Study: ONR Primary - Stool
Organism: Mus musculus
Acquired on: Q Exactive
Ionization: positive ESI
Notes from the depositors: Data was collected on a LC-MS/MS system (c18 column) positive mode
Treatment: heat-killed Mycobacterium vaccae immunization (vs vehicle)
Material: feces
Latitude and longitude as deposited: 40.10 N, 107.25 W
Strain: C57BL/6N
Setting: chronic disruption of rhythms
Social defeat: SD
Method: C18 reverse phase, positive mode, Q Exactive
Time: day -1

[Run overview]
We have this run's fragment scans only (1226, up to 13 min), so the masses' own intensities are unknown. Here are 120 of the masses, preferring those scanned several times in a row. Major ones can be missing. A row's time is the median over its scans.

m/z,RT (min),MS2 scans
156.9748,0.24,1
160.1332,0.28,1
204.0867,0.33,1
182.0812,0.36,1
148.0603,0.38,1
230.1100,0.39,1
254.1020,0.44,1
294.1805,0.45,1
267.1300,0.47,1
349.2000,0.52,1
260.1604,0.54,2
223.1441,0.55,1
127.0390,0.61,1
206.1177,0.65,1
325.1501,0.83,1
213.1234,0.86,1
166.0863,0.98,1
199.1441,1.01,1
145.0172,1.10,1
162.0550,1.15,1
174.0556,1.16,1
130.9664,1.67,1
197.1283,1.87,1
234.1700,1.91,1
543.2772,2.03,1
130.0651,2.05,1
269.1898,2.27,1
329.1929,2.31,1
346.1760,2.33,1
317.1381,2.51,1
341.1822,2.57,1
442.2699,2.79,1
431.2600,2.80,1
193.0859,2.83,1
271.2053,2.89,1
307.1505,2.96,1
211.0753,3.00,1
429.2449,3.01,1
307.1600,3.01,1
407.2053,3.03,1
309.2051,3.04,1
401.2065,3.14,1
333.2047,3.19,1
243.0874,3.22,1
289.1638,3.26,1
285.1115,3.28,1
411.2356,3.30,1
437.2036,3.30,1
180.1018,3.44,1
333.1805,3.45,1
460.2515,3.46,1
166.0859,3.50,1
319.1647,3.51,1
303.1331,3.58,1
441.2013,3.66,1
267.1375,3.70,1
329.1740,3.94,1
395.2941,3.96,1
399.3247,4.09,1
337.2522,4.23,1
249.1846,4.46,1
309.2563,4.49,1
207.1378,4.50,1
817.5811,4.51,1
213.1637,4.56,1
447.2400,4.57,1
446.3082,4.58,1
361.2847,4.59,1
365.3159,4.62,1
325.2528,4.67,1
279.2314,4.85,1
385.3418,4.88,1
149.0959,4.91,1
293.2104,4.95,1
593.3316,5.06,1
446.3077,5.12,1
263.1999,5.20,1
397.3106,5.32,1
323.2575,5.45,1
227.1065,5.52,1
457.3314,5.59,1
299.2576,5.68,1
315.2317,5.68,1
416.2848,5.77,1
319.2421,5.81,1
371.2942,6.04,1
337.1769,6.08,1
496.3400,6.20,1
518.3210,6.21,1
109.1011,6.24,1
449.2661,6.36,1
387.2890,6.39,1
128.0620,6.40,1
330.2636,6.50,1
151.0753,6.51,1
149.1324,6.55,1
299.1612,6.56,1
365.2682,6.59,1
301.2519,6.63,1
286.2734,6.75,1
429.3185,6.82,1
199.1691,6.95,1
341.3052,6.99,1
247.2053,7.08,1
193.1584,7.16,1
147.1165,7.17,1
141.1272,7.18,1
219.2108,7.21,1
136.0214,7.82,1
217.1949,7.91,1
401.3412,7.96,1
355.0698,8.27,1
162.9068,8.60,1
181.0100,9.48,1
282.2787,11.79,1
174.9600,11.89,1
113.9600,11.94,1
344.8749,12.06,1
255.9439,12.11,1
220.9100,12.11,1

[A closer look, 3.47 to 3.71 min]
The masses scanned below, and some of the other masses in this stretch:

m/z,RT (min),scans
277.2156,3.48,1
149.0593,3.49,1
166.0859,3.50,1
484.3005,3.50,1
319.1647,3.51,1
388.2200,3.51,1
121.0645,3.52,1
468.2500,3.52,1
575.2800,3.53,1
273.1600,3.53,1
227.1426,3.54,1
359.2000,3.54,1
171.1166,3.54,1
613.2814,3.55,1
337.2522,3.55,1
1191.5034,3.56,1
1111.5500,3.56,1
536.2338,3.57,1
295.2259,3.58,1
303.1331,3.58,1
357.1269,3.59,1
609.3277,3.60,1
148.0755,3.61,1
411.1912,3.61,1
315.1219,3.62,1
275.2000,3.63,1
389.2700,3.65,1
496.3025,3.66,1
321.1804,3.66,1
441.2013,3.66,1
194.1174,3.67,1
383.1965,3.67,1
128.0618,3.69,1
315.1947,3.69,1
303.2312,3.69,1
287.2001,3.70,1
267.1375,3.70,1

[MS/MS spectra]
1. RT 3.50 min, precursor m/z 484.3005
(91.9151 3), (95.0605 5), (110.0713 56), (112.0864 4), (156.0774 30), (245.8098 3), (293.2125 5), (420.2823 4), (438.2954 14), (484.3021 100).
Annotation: Likely formula C24H41N3O7 ([M+H]+, ion C24H42N3O7+). Confidence 0.82. Likely class: Carboxylic acids and derivatives.
Ranked candidates for C24H41N3O7 [M+H]+: 11% CC(CCCCCCCCCC(=O)NC(Cc1cnc[nH]1)C(=O)O)OC1OC(C)C(O)CC1O (in silico); 89% none of these

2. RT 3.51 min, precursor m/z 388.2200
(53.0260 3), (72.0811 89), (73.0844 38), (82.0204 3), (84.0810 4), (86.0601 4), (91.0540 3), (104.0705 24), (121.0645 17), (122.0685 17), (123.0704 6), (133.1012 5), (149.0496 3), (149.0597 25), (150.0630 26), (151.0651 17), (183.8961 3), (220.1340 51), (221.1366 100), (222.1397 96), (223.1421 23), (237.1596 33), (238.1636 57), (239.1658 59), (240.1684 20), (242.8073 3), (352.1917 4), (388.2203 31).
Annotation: Low-mass fragments fit 104.0705 C4H10NO2+, 72.0811 C4H10N+.

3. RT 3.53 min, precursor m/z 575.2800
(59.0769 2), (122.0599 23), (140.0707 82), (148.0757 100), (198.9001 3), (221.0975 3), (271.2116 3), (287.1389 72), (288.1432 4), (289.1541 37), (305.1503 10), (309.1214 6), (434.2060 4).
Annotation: Formula candidates: C26H43N2O12+ 0.47. Low-mass fragments fit 140.0707 C7H10NO2+, 122.0599 C7H8NO+.

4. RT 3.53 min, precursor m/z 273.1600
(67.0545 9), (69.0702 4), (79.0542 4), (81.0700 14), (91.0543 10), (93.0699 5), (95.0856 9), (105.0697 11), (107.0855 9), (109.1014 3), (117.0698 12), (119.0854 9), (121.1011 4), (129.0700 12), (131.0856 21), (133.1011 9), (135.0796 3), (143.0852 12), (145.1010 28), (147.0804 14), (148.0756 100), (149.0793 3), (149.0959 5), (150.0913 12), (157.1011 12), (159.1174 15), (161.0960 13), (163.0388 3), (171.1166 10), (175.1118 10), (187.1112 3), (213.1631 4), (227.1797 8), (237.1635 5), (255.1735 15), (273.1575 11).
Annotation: Best ion formula, uncertain: C16H21N2O2+. A better scan would help confirm this. Confidence 0.79.

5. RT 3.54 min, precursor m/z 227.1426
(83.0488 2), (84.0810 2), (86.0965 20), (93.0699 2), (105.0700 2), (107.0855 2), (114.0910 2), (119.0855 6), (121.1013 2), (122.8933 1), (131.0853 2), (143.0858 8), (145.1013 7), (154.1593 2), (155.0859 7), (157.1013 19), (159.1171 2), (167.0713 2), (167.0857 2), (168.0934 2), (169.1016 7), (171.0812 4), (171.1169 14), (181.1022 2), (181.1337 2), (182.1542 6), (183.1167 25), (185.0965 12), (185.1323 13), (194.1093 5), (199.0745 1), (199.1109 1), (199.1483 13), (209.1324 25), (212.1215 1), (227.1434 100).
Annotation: Mass differences fit H2O to 209.1324, CO to 199.1483, C2H2O to 185.1323, C3H6 to 185.0965. Low-mass fragments fit 171.1169 C13H15+, 169.1016 C13H13+, 157.1013 C12H13+, 155.0859 C12H11+, 143.0858 C11H11+.

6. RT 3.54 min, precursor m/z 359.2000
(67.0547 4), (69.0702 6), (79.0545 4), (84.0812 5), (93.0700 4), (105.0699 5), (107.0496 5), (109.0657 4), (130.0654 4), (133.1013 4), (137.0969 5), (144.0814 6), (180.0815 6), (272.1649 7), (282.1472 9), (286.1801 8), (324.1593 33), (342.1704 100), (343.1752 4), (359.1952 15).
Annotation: Low-mass fragments fit 144.0814 C10H10N+, 84.0812 C5H10N+, 69.0702 C5H9+.

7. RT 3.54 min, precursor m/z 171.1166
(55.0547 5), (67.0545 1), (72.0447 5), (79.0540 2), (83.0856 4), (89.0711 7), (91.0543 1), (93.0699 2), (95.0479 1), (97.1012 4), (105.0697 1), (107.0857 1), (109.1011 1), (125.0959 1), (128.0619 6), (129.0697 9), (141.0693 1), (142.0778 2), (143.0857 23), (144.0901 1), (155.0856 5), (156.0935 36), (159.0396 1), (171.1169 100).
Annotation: The ion is C13H15+. Confidence 0.98.

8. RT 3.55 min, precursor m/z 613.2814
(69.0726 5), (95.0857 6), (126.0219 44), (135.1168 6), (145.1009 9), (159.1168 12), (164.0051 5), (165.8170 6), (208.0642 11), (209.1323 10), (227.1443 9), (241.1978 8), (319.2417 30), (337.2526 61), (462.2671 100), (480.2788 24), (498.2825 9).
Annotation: The ion is C26H49N2O10S2+. Confidence 0.99.

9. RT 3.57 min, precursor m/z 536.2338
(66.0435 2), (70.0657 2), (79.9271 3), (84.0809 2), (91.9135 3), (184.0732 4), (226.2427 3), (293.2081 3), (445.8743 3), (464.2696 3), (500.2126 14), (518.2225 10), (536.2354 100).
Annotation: Formula candidates: C31H35N3NaO2S+ 0.11. Mass differences fit H2O to 518.2225, 2 H2O to 500.2126. Low-mass fragments fit 84.0809 C5H10N+, 70.0657 C4H8N+. Possible markers: 84.0809 (lysine or pipecolate immonium), 70.0657 (proline immonium).

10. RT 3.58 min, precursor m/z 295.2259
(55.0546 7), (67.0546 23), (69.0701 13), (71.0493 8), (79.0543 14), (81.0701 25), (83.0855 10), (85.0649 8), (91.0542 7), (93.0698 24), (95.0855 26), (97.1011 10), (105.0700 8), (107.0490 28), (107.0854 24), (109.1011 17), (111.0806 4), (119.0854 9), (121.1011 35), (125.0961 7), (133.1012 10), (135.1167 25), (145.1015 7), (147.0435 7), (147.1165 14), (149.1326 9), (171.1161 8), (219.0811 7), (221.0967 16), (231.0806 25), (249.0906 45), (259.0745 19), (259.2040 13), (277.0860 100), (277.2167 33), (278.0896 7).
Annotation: Best ion formula, uncertain: C18H31O3+. Confidence 0.87.

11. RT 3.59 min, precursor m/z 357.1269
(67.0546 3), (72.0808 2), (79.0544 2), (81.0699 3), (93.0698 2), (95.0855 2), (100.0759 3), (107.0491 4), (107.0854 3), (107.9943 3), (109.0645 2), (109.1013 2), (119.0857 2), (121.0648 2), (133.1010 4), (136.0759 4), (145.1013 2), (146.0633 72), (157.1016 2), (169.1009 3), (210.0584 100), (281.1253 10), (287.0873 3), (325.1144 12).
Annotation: Formula candidates: C19H21N2O3S+ 0.34.

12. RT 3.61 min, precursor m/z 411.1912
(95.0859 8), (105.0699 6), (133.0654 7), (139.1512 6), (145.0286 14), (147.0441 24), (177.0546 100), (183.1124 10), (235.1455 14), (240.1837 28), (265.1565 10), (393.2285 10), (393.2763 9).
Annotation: Likely formula C23H26N2O5 ([M+H]+, ion C23H27N2O5+). Confidence 0.97. Likely class: Cinnamic acids and derivatives.
Ranked candidates for C23H26N2O5 [M+H]+: 44% COc1cc(C=CC(=O)NCCCCNC(=O)C=Cc2ccc(O)cc2)ccc1O; 4% Coumaroyl feruloylputrescine, COc1cc(C=CC(=O)N(CCCCN)C(=O)C=Cc2ccc(O)cc2)ccc1O; 52% none of these

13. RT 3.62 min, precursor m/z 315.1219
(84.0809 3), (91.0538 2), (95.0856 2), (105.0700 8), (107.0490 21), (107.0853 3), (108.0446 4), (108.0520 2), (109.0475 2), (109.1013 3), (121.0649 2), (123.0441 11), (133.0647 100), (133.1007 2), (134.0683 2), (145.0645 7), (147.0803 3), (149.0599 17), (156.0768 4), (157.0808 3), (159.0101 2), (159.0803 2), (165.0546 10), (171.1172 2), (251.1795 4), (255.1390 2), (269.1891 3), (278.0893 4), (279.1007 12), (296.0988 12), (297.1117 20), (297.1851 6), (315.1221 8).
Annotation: Likely formula C18H18O5 ([M+H]+, ion C18H19O5+). Confidence 0.95. Likely class: Furanoid lignans.
Ranked candidates for C18H18O5 [M+H]+: 26% 5-Hydroxyenterolactone, O=C1OCC(Cc2cccc(O)c2)C1Cc1cc(O)cc(O)c1; 10% 4'-Hydroxyenterolactone, O=C1OCC(Cc2ccc(O)c(O)c2)C1Cc1cccc(O)c1; 8% 4-Hydroxyenterolactone, O=C1OCC(Cc2cccc(O)c2)C1Cc1ccc(O)c(O)c1; 4% 6'-Hydroxyenterolactone, O=C1OCC(Cc2cc(O)ccc2O)C1Cc1cccc(O)c1; 4% 6-Hydroxyenterolactone, O=C1OCC(Cc2cccc(O)c2)C1Cc1cc(O)ccc1O; 48% none of these

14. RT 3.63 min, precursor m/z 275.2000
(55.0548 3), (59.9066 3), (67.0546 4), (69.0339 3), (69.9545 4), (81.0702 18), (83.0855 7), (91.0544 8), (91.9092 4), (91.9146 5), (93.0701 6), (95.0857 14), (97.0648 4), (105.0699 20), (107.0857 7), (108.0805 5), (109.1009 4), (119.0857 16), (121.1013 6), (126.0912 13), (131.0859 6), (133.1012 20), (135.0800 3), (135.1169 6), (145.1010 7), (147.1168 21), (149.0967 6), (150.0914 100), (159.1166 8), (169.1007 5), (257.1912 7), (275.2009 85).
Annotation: The ion is C18H27O2+.

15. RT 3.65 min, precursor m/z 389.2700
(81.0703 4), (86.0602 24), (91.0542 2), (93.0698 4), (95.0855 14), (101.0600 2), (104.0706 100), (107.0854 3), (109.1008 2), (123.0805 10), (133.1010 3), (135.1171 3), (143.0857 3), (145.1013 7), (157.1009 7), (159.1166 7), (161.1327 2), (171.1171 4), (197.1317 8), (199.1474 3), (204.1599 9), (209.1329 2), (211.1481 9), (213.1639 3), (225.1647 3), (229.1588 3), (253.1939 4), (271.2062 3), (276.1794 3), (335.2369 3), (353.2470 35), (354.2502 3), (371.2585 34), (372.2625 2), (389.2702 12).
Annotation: Best ion formula, uncertain: C24H37O4+. A better scan would help confirm this. Much of the strong signal is not assigned to this ion.

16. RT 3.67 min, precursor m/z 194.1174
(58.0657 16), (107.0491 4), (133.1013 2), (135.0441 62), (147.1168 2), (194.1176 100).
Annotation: [M]+ of C11H16NO2; best candidate, uncertain: (4-carboxyphenyl)methyl-trimethylazanium, C[N+](C)(C)Cc1ccc(C(=O)O)cc1. Confidence 0.57.
Ranked candidates for C11H16NO2 [M]+: 57% (4-carboxyphenyl)methyl-trimethylazanium, C[N+](C)(C)Cc1ccc(C(=O)O)cc1; 6% (3-carboxyphenyl)methyl-trimethylazanium, C[N+](C)(C)Cc1cccc(C(=O)O)c1; 37% none of these

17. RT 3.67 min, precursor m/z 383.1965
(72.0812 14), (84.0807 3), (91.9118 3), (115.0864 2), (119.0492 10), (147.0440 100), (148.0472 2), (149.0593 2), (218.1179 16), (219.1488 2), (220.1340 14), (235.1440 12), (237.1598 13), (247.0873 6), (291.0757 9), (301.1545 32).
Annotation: Likely formula C22H26N2O4 ([M+H]+, ion C22H27N2O4+). Confidence 0.86. Likely class: Cinnamic acids and derivatives.
Ranked candidates for C22H26N2O4 [M+H]+: 16% O=C(C=Cc1ccc(O)cc1)NCCCCNC(=O)CCc1ccc(O)cc1 (in silico); 84% none of these

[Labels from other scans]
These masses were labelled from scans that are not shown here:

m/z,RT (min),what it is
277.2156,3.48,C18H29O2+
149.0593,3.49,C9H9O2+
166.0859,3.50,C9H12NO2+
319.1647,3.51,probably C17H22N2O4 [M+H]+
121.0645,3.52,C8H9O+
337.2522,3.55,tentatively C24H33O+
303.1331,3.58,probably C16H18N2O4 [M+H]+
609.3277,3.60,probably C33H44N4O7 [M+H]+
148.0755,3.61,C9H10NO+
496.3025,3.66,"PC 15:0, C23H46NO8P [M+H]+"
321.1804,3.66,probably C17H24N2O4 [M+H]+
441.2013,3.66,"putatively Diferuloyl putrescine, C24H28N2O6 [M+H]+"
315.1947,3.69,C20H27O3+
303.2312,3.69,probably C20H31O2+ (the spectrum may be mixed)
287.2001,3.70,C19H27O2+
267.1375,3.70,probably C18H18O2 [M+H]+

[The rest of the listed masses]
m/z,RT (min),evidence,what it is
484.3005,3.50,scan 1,probably C24H41N3O7 [M+H]+
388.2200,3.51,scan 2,no label
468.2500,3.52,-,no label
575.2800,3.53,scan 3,no label
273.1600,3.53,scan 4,tentatively C16H21N2O2+
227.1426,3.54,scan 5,no label
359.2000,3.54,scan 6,no label
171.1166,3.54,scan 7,C13H15+
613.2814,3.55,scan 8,C26H49N2O10S2+
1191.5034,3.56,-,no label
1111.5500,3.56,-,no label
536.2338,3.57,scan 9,no label
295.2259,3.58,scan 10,tentatively C18H31O3+
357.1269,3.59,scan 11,no label
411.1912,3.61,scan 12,probably C23H26N2O5 [M+H]+
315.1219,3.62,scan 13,probably C18H18O5 [M+H]+
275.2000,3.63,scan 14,probably C18H27O2+
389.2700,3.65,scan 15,tentatively C24H37O4+ (the spectrum may be mixed)
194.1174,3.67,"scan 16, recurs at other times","tentatively (4-carboxyphenyl)methyl-trimethylazanium, C11H16NO2 [M]+, usually a lab contaminant (perhaps background, or a peak's tail)"
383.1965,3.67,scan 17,probably C22H26N2O4 [M+H]+
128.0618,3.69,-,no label